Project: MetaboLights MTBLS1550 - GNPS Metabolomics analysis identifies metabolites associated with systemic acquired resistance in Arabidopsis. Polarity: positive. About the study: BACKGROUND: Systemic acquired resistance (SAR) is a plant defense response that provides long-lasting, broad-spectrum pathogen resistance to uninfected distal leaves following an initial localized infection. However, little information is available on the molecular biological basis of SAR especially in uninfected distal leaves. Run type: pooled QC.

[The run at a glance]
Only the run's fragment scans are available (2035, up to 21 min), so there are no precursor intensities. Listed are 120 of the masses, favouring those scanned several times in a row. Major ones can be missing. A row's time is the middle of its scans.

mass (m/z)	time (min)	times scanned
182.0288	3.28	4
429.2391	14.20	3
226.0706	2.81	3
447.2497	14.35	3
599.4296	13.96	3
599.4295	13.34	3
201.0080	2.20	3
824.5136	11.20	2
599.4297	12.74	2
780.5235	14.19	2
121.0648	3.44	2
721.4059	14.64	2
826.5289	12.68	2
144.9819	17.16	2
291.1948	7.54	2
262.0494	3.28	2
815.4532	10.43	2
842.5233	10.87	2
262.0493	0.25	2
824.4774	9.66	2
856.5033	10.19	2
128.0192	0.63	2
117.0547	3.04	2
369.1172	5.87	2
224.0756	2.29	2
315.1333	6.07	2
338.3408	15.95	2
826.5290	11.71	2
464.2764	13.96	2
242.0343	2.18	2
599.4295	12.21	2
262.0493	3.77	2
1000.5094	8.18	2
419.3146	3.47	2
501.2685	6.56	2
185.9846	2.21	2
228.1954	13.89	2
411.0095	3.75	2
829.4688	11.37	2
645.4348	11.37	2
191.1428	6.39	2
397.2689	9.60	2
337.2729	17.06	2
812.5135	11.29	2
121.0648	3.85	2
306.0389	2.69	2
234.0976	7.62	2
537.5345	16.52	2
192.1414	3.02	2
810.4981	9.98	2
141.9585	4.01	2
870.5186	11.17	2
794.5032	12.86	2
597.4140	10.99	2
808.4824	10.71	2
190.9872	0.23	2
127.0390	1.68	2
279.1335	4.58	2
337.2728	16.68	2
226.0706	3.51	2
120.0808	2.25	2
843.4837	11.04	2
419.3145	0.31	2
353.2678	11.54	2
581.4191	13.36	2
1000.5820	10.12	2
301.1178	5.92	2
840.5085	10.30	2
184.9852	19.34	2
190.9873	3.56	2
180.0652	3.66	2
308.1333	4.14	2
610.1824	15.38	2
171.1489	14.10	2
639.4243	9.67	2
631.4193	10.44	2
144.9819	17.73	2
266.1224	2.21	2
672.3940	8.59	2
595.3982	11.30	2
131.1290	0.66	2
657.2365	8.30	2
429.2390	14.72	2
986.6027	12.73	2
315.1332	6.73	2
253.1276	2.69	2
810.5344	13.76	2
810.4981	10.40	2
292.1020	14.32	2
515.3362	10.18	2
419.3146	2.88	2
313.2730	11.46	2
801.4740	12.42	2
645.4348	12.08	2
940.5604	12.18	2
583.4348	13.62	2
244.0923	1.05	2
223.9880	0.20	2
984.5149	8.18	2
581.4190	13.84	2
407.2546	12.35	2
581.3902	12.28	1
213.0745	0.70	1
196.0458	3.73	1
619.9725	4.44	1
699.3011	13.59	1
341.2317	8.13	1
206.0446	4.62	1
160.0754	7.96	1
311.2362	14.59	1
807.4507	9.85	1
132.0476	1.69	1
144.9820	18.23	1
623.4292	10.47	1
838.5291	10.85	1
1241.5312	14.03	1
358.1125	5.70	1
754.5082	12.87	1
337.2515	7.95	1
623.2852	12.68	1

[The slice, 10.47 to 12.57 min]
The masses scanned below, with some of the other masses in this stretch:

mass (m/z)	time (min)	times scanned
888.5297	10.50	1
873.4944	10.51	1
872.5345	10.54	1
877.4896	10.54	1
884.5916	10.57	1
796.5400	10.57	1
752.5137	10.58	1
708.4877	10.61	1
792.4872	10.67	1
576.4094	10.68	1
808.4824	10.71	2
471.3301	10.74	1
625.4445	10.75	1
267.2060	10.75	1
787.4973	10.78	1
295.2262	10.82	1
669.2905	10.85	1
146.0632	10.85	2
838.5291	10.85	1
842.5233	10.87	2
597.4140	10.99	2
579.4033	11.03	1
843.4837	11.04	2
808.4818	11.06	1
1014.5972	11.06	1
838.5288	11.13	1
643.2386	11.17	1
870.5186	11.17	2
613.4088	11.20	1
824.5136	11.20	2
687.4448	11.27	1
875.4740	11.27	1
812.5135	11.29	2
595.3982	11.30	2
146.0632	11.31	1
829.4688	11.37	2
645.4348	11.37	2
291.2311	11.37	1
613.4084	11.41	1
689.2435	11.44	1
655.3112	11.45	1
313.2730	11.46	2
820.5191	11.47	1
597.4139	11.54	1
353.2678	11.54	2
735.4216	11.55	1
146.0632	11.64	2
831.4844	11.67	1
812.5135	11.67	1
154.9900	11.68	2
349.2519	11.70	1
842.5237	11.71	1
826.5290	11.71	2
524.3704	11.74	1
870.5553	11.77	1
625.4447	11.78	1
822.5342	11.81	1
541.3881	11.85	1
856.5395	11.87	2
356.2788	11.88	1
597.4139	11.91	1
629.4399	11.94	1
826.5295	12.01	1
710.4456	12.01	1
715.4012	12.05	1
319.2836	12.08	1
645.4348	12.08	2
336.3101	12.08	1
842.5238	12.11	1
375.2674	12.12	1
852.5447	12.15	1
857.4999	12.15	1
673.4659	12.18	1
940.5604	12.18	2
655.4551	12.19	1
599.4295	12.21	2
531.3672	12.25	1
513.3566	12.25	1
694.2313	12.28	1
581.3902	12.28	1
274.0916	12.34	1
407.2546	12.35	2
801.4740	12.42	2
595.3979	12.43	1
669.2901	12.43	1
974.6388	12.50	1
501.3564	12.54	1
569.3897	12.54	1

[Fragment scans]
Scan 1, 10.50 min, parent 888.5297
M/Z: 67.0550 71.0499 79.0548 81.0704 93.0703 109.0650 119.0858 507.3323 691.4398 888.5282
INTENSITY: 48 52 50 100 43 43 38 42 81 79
Ion formula probably C45H78NO16+.
Annotated peaks:
  888.5282 C45H78NO16+ precursor
  507.3323 C29H47O7+
  119.0858 C9H11+
  109.0650 C7H9O+
  93.0703 C7H9+
  81.0704 C6H9+
  79.0548 C6H7+
  71.0499 C4H7O+
  67.0550 C5H7+

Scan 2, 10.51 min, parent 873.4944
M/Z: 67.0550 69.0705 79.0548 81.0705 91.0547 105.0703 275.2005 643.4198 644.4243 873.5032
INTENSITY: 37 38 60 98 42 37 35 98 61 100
Ion formula probably C46H74NaO14+. This ion alone may not settle the call.
Annotated peaks:
  873.5032 C46H74NaO14+ precursor
  275.2005 C18H27O2+
  105.0703 C8H9+
  91.0547 C7H7+
  81.0705 C6H9+
  79.0548 C6H7+
  69.0705 C5H9+
  67.0550 C5H7+

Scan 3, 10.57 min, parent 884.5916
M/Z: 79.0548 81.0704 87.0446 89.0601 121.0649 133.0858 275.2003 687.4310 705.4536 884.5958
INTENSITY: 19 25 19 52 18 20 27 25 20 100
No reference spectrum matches. Formula: undetermined. By mass alone: 133.0858 C6H13O3+, 121.0649 C8H9O+, 89.0601 C4H9O2+, 87.0446 C4H7O2+, 81.0704 C6H9+, 79.0548 C6H7+.

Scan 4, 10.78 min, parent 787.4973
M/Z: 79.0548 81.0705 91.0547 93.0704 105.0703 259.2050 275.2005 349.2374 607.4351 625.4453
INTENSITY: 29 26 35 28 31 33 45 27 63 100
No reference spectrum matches. Formula: undetermined. Mass differences fit C6H10O5 to 625.4453, C6H12O6 to 607.4351. By mass alone: 105.0703 C8H9+, 93.0704 C7H9+, 91.0547 C7H7+, 81.0705 C6H9+, 79.0548 C6H7+.

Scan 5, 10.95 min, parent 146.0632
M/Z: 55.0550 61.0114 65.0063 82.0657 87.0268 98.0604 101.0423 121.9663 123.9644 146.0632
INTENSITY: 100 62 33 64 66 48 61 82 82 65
[M+H]+ of C6H11NOS; best candidate, uncertain: 5-methylsulfinylpentyl nitrile, C[S+]([O-])CCCCC#N.
Structure candidates for C6H11NOS [M+H]+, most likely first:
  0.54 5-methylsulfinylpentyl nitrile, C[S+]([O-])CCCCC#N
  0.46 something else
Annotated peaks:
  146.0632 C6H12NOS+ precursor
  101.0423 C5H9S+ (loss of CH3NO)
  98.0604 C5H8NO+ (loss of CH4S)
  87.0268 C4H7S+ (loss of C2H5NO)
  82.0657 C5H8N+ (loss of CH4OS)
  65.0063 CH5OS+ (loss of C5H7N)
  61.0114 C2H5S+ (loss of C4H7NO)
  55.0550 C4H7+ (loss of C2H5NOS)

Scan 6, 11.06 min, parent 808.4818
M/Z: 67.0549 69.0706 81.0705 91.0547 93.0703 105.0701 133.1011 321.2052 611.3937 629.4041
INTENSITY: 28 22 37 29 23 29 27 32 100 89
Ion formula probably C43H70NO13+.
Annotated peaks:
  629.4041 C37H57O8+
  611.3937 C37H55O7+
  133.1011 C10H13+
  105.0701 C8H9+
  93.0703 C7H9+
  91.0547 C7H7+
  81.0705 C6H9+
  69.0706 C5H9+
  67.0549 C5H7+

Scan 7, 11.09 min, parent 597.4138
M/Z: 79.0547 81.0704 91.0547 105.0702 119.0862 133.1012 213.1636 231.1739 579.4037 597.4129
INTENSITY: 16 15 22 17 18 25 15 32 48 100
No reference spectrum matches. Formula: undetermined. By mass alone: 133.1012 C10H13+, 119.0862 C9H11+, 105.0702 C8H9+, 91.0547 C7H7+, 81.0704 C6H9+, 79.0547 C6H7+.

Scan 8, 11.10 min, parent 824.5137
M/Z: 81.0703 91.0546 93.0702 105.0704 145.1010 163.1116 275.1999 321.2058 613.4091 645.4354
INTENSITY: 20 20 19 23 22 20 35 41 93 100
Ion formula probably C44H74NO13+.
Annotated peaks:
  645.4354 C38H61O8+
  613.4091 C37H57O7+
  321.2058 C19H29O4+
  163.1116 C11H15O+
  145.1010 C11H13+
  105.0704 C8H9+
  93.0702 C7H9+
  91.0546 C7H7+
  81.0703 C6H9+

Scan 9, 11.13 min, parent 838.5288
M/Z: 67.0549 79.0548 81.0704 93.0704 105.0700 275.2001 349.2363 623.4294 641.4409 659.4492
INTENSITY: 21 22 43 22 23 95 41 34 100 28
Ion formula probably C45H76NO13+.
Annotated peaks:
  641.4409 C39H61O7+
  275.2001 C18H27O2+
  105.0700 C8H9+
  93.0704 C7H9+
  81.0704 C6H9+
  79.0548 C6H7+
  67.0549 C5H7+

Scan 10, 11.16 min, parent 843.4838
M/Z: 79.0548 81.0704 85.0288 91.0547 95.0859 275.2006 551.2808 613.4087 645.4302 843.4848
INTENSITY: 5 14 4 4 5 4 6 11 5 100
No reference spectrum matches. Formula: undetermined. By mass alone: 95.0859 C7H11+, 91.0547 C7H7+, 85.0288 C4H5O2+, 81.0704 C6H9+, 79.0548 C6H7+.

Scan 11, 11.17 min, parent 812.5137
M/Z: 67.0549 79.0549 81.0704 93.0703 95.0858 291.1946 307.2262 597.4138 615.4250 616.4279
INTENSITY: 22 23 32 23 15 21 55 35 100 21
Ion formula probably C43H74NO13+.
Annotated peaks:
  615.4250 C37H59O7+
  95.0858 C7H11+
  93.0703 C7H9+
  81.0704 C6H9+
  79.0549 C6H7+
  67.0549 C5H7+

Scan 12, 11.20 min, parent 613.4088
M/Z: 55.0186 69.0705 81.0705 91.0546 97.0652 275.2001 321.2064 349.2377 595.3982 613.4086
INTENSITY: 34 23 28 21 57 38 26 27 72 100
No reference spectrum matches. Formula: undetermined. By mass alone: 97.0652 C6H9O+, 91.0546 C7H7+, 81.0705 C6H9+, 69.0705 C5H9+.

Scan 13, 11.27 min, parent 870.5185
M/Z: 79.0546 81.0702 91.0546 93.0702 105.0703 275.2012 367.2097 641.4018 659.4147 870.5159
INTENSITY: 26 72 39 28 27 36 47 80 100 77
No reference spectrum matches. Formula: undetermined. By mass alone: 105.0703 C8H9+, 93.0702 C7H9+, 91.0546 C7H7+, 81.0702 C6H9+, 79.0546 C6H7+.

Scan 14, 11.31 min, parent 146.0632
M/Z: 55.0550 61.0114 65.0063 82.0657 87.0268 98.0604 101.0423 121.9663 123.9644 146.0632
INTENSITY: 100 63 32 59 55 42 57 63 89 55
[M+H]+ of C6H11NOS; best candidate, uncertain: 5-methylsulfinylpentyl nitrile, C[S+]([O-])CCCCC#N.
Structure candidates for C6H11NOS [M+H]+, most likely first:
  0.54 5-methylsulfinylpentyl nitrile, C[S+]([O-])CCCCC#N
  0.46 something else
Annotated peaks:
  146.0632 C6H12NOS+ precursor
  101.0423 C5H9S+ (loss of CH3NO)
  98.0604 C5H8NO+ (loss of CH4S)
  87.0268 C4H7S+ (loss of C2H5NO)
  82.0657 C5H8N+ (loss of CH4OS)
  65.0063 CH5OS+ (loss of C5H7N)
  61.0114 C2H5S+ (loss of C4H7NO)
  55.0550 C4H7+ (loss of C2H5NOS)

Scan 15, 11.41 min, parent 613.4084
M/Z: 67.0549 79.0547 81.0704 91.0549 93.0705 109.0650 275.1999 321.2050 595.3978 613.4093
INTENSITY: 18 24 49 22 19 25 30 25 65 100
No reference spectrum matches. Formula: undetermined. By mass alone: 109.0650 C7H9O+, 93.0705 C7H9+, 91.0549 C7H7+, 81.0704 C6H9+, 79.0547 C6H7+.

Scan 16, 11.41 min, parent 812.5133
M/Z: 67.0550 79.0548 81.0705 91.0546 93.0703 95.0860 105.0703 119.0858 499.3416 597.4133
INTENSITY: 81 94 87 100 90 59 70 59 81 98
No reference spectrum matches. Formula: undetermined. By mass alone: 119.0858 C9H11+, 105.0703 C8H9+, 95.0860 C7H11+, 93.0703 C7H9+, 91.0546 C7H7+, 81.0705 C6H9+, 79.0548 C6H7+.

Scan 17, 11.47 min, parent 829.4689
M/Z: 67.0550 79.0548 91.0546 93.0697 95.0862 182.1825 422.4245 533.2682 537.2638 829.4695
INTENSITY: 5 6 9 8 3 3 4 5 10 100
Ion C44H70NaO13+, likely [M+Na]+ of C44H70O13; structure open. A better scan would help confirm this.
Annotated peaks:
  829.4695 C44H70NaO13+ precursor
  95.0862 C7H11+
  93.0697 C7H9+
  91.0546 C7H7+
  79.0548 C6H7+
  67.0550 C5H7+

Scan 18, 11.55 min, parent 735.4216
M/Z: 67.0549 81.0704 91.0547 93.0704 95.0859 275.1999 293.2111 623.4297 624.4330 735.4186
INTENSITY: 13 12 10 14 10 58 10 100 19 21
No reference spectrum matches. Formula: undetermined. By mass alone: 95.0859 C7H11+, 93.0704 C7H9+, 91.0547 C7H7+, 81.0704 C6H9+.

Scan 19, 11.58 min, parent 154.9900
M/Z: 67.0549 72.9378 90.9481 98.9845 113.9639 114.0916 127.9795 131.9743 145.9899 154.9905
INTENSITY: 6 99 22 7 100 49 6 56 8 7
Likely inorganic or metal-containing ion.

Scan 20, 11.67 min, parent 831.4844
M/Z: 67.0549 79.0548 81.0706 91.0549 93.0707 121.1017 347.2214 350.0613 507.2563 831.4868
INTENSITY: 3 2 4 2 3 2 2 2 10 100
Ion formula probably C44H72NaO13+. A better scan would help confirm this.
Annotated peaks:
  831.4868 C44H72NaO13+ precursor
  507.2563 C25H40NaO9+
  350.0613 C14H15NaO9+•
  347.2214 C21H31O4+
  121.1017 C9H13+
  93.0707 C7H9+
  91.0549 C7H7+
  81.0706 C6H9+
  79.0548 C6H7+
  67.0549 C5H7+

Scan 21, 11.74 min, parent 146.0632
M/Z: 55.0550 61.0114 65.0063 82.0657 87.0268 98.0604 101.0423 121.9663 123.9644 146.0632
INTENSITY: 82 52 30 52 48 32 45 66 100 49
The ion is C6H12NOS+.
Annotated peaks:
  146.0632 C6H12NOS+ precursor
  101.0423 C5H9S+ (loss of CH3NO)
  98.0604 C5H8NO+ (loss of CH4S)
  87.0268 C4H7S+ (loss of C2H5NO)
  82.0657 C5H8N+ (loss of CH4OS)
  65.0063 CH5OS+ (loss of C5H7N)
  61.0114 C2H5S+ (loss of C4H7NO)
  55.0550 C4H7+ (loss of C2H5NOS)

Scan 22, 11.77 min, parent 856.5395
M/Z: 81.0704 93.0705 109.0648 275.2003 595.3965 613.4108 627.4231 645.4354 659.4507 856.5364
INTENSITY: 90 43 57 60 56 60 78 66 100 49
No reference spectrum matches. Formula: undetermined. By mass alone: 109.0648 C7H9O+, 93.0705 C7H9+, 81.0704 C6H9+.

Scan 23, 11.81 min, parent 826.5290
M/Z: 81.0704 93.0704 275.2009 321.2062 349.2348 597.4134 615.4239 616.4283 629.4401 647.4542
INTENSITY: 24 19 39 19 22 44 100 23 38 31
Ion formula probably C44H76NO13+. This ion alone may not settle the call.
Annotated peaks:
  647.4542 C38H63O8+
  629.4401 C38H61O7+
  321.2062 C19H29O4+
  275.2009 C18H27O2+
  93.0704 C7H9+
  81.0704 C6H9+

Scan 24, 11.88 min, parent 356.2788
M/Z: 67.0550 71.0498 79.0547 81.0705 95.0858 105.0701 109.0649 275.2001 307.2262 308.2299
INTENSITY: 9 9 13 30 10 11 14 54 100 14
The ion is C20H38NO4+.
Annotated peaks:
  307.2262 C19H31O3+
  275.2001 C18H27O2+
  109.0649 C7H9O+
  105.0701 C8H9+
  95.0858 C7H11+
  81.0705 C6H9+
  79.0547 C6H7+
  71.0498 C4H7O+
  67.0550 C5H7+

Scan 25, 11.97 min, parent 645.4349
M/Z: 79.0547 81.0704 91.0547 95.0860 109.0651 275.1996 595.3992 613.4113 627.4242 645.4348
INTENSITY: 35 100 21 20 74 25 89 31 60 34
Ion formula probably C38H61O8+.
Annotated peaks:
  645.4348 C38H61O8+ precursor
  613.4113 C37H57O7+ (loss of CH4O)
  595.3992 C37H55O6+
  109.0651 C7H9O+
  95.0860 C7H11+
  91.0547 C7H7+
  81.0704 C6H9+
  79.0547 C6H7+

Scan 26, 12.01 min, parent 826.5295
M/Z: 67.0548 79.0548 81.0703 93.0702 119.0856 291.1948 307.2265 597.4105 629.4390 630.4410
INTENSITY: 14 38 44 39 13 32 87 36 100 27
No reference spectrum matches. Formula: undetermined. By mass alone: 119.0856 C9H11+, 93.0702 C7H9+, 81.0703 C6H9+, 79.0548 C6H7+, 67.0548 C5H7+.

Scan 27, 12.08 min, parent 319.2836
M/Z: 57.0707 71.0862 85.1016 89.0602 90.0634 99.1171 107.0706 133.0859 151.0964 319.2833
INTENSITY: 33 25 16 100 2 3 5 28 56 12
[M+H]+ of Triethylene Glycol Monododecyl Ether (C18H38O4); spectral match. CCCCCCCCCCCCOCCOCCOCCO Chain isomers are possible.
Annotated peaks:
  319.2833 C18H39O4+ precursor
  151.0964 C6H15O4+
  107.0706 C4H11O3+
  99.1171 C7H15+
  85.1016 C6H13+
  71.0862 C5H11+
  57.0707 C4H9+

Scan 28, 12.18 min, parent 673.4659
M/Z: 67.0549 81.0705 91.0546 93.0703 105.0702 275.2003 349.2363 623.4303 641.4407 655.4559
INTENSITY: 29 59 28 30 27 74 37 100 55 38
Ion formula probably C40H65O8+.
Annotated peaks:
  655.4559 C40H63O7+ (loss of H2O)
  641.4407 C39H61O7+ (loss of CH4O)
  623.4303 C39H59O6+
  275.2003 C18H27O2+
  105.0702 C8H9+
  93.0703 C7H9+
  91.0546 C7H7+
  81.0705 C6H9+
  67.0549 C5H7+

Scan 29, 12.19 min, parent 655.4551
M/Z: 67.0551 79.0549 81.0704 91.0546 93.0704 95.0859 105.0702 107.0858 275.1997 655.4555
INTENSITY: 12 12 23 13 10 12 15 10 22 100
Ion formula probably C40H63O7+. This ion alone may not settle the call.
Annotated peaks:
  655.4555 C40H63O7+ precursor
  107.0858 C8H11+
  105.0702 C8H9+
  95.0859 C7H11+
  93.0704 C7H9+
  91.0546 C7H7+
  81.0704 C6H9+
  79.0549 C6H7+
  67.0551 C5H7+

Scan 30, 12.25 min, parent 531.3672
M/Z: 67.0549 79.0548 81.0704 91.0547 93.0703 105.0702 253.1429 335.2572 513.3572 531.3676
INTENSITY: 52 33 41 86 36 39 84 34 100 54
Ion C32H51O6+, likely [M+H]+ of C32H50O6; structure open.
Annotated peaks:
  531.3676 C32H51O6+ precursor
  513.3572 C32H49O5+ (loss of H2O)
  253.1429 C14H21O4+
  105.0702 C8H9+
  93.0703 C7H9+
  91.0547 C7H7+
  81.0704 C6H9+
  79.0548 C6H7+
  67.0549 C5H7+

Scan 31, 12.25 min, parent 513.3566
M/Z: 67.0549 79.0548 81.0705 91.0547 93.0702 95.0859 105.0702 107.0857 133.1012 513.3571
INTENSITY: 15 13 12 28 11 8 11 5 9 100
Comes out with scan 30, and together they fit one molecule, C32H50O6, as [M+H]+ there and [M+H-H2O]+ here. That would make the ion C32H49O5+.
Annotated peaks:
  513.3571 C32H49O5+ precursor
  133.1012 C10H13+
  107.0857 C8H11+
  105.0702 C8H9+
  95.0859 C7H11+
  93.0702 C7H9+
  91.0547 C7H7+
  81.0705 C6H9+
  79.0548 C6H7+
  67.0549 C5H7+

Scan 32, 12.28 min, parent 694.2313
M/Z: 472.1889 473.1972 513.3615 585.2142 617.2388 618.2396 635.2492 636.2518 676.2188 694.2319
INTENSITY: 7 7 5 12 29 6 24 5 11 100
Formula C29H36FN7O10S ([M+H]+), rings plus double bonds: 15. No structure assigned.
Annotated peaks:
  694.2319 C29H37FN7O10S+ precursor
  676.2188 C29H35FN7O9S+ (loss of H2O)
  635.2492 C28H36FN6O10+ (loss of CHNS)

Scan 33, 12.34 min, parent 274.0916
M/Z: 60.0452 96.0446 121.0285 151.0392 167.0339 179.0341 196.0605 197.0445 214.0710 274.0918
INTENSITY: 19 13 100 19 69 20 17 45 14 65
The ion is C11H16NO7+. Likely class: Organooxygen compounds.
Annotated peaks:
  274.0918 C11H16NO7+ precursor
  214.0710 C9H12NO5+ (loss of C2H4O2)
  197.0445 C9H9O5+ (loss of C2H7NO2)
  196.0605 C9H10NO4+ (loss of C2H6O3)
  179.0341 C9H7O4+
  167.0339 C8H7O4+
  151.0392 C8H7O3+
  121.0285 C7H5O2+
  96.0446 C5H6NO+
  60.0452 C2H6NO+

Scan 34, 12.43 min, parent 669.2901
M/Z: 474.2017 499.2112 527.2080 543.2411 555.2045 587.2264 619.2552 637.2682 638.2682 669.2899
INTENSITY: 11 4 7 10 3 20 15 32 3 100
Ion formula probably C37H41N4O8+.
Annotated peaks:
  669.2899 C37H41N4O8+ precursor
  637.2682 C36H37N4O7+ (loss of CH4O)
  619.2552 C36H35N4O6+
  587.2264 C32H33N3O8+•
  555.2045 C34H27N4O4+
  543.2411 C34H31N4O3+
  527.2080 C32H31O7+
  474.2017 C27H28N3O5+

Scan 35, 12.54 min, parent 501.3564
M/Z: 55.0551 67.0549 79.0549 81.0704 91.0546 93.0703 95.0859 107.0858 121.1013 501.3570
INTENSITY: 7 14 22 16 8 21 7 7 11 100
The ion is C31H49O5+.
Annotated peaks:
  501.3570 C31H49O5+ precursor
  121.1013 C9H13+
  107.0858 C8H11+
  95.0859 C7H11+
  93.0703 C7H9+
  91.0546 C7H7+
  81.0704 C6H9+
  79.0549 C6H7+
  67.0549 C5H7+
  55.0551 C4H7+

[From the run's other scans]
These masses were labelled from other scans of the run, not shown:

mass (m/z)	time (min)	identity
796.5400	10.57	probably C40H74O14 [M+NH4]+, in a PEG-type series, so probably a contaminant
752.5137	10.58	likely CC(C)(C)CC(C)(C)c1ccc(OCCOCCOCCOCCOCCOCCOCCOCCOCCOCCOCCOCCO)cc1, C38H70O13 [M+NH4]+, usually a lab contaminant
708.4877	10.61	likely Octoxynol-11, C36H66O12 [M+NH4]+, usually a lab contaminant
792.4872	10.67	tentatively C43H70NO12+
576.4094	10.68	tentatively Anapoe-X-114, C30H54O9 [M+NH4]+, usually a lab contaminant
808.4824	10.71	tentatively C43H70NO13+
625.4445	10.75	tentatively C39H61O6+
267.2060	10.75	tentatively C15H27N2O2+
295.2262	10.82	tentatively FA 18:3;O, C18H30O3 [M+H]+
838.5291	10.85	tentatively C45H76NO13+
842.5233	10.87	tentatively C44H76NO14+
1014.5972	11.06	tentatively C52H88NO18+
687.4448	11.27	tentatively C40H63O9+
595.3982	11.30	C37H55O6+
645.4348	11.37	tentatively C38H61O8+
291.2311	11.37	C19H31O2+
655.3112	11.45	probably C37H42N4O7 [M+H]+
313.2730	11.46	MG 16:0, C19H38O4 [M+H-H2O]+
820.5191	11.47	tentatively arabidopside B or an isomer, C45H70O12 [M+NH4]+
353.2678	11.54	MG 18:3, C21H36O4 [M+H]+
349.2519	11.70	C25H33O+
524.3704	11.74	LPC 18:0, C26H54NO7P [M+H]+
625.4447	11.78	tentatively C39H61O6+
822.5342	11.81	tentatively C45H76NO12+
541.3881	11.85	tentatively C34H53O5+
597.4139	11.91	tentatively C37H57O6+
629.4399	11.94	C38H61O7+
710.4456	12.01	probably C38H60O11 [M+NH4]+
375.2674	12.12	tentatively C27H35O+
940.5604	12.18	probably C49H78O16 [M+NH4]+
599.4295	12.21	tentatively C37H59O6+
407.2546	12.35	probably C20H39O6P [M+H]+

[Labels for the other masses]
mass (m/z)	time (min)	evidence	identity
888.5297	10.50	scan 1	tentatively C45H78NO16+
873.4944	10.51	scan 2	tentatively C46H74NaO14+
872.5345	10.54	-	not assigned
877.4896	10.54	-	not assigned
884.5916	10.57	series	probably an ethoxylated polymer, one of a series 44.026 Da apart in neutral mass
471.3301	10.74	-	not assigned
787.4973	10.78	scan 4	not assigned
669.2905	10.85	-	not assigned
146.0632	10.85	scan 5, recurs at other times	tentatively 5-methylsulfinylpentyl nitrile, C6H11NOS [M+H]+ (perhaps background, or a peak's tail)
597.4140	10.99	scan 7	not assigned
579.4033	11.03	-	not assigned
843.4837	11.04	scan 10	not assigned
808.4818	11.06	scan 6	tentatively C43H70NO13+
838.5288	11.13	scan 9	tentatively C45H76NO13+
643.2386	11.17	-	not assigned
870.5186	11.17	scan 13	not assigned
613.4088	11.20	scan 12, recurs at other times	not assigned (perhaps background, or a peak's tail)
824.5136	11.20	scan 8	tentatively C44H74NO13+
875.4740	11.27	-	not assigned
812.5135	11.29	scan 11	tentatively C43H74NO13+
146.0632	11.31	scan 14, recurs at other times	tentatively 5-methylsulfinylpentyl nitrile, C6H11NOS [M+H]+ (perhaps background, or a peak's tail)
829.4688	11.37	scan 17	probably C44H70O13 [M+Na]+
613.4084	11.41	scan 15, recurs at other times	not assigned (perhaps background, or a peak's tail)
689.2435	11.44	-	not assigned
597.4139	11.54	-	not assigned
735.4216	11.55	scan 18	not assigned
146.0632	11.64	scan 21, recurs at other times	C6H12NOS+ (perhaps background, or a peak's tail)
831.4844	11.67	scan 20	tentatively C44H72NaO13+
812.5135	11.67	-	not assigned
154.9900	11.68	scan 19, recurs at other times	probably an inorganic or metal-containing ion (perhaps background, or a peak's tail)
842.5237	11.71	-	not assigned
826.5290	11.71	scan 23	tentatively C44H76NO13+
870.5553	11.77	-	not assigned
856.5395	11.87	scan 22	not assigned
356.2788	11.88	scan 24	C20H38NO4+
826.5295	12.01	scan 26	not assigned
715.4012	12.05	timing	probably [M+Na]+ of the molecule that gives 710.4456 (C38H60O11)
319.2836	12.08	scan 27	putatively Triethylene Glycol Monododecyl Ether or an isomer, C18H38O4 [M+H]+, usually a lab contaminant
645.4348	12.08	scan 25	tentatively C38H61O8+
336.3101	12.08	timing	probably [M+NH4]+ of the molecule that gives 319.2836 (putatively Triethylene Glycol Monododecyl Ether or an isomer), usually a lab contaminant
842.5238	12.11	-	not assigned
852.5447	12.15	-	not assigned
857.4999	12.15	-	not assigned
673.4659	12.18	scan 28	tentatively C40H65O8+
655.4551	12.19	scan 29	tentatively C40H63O7+
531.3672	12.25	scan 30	probably C32H50O6 [M+H]+
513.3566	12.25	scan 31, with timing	probably [M+H-H2O]+ of the molecule that gives 531.3672 (C32H50O6)
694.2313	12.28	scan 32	probably C29H36FN7O10S [M+H]+
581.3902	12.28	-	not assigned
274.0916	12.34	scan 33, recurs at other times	C11H16NO7+ (perhaps background, or a peak's tail)
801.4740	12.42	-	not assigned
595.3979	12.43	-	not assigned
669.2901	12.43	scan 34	tentatively C37H41N4O8+
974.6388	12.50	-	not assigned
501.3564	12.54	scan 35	C31H49O5+
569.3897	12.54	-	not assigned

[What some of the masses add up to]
- At 12.01 min, 2 masses probably come from one molecule, C38H60O11: 710.4456 [M+NH4]+ and 715.4012 [M+Na]+.
- At 12.08 min, 2 masses probably come from one molecule, putatively Triethylene Glycol Monododecyl Ether or an isomer (C18H38O4), usually a lab contaminant: 319.2836 [M+H]+ and 336.3101 [M+NH4]+.
- At 12.25 min, 2 masses probably come from one molecule, C32H50O6: 531.3672 [M+H]+ and 513.3566 [M+H-H2O]+.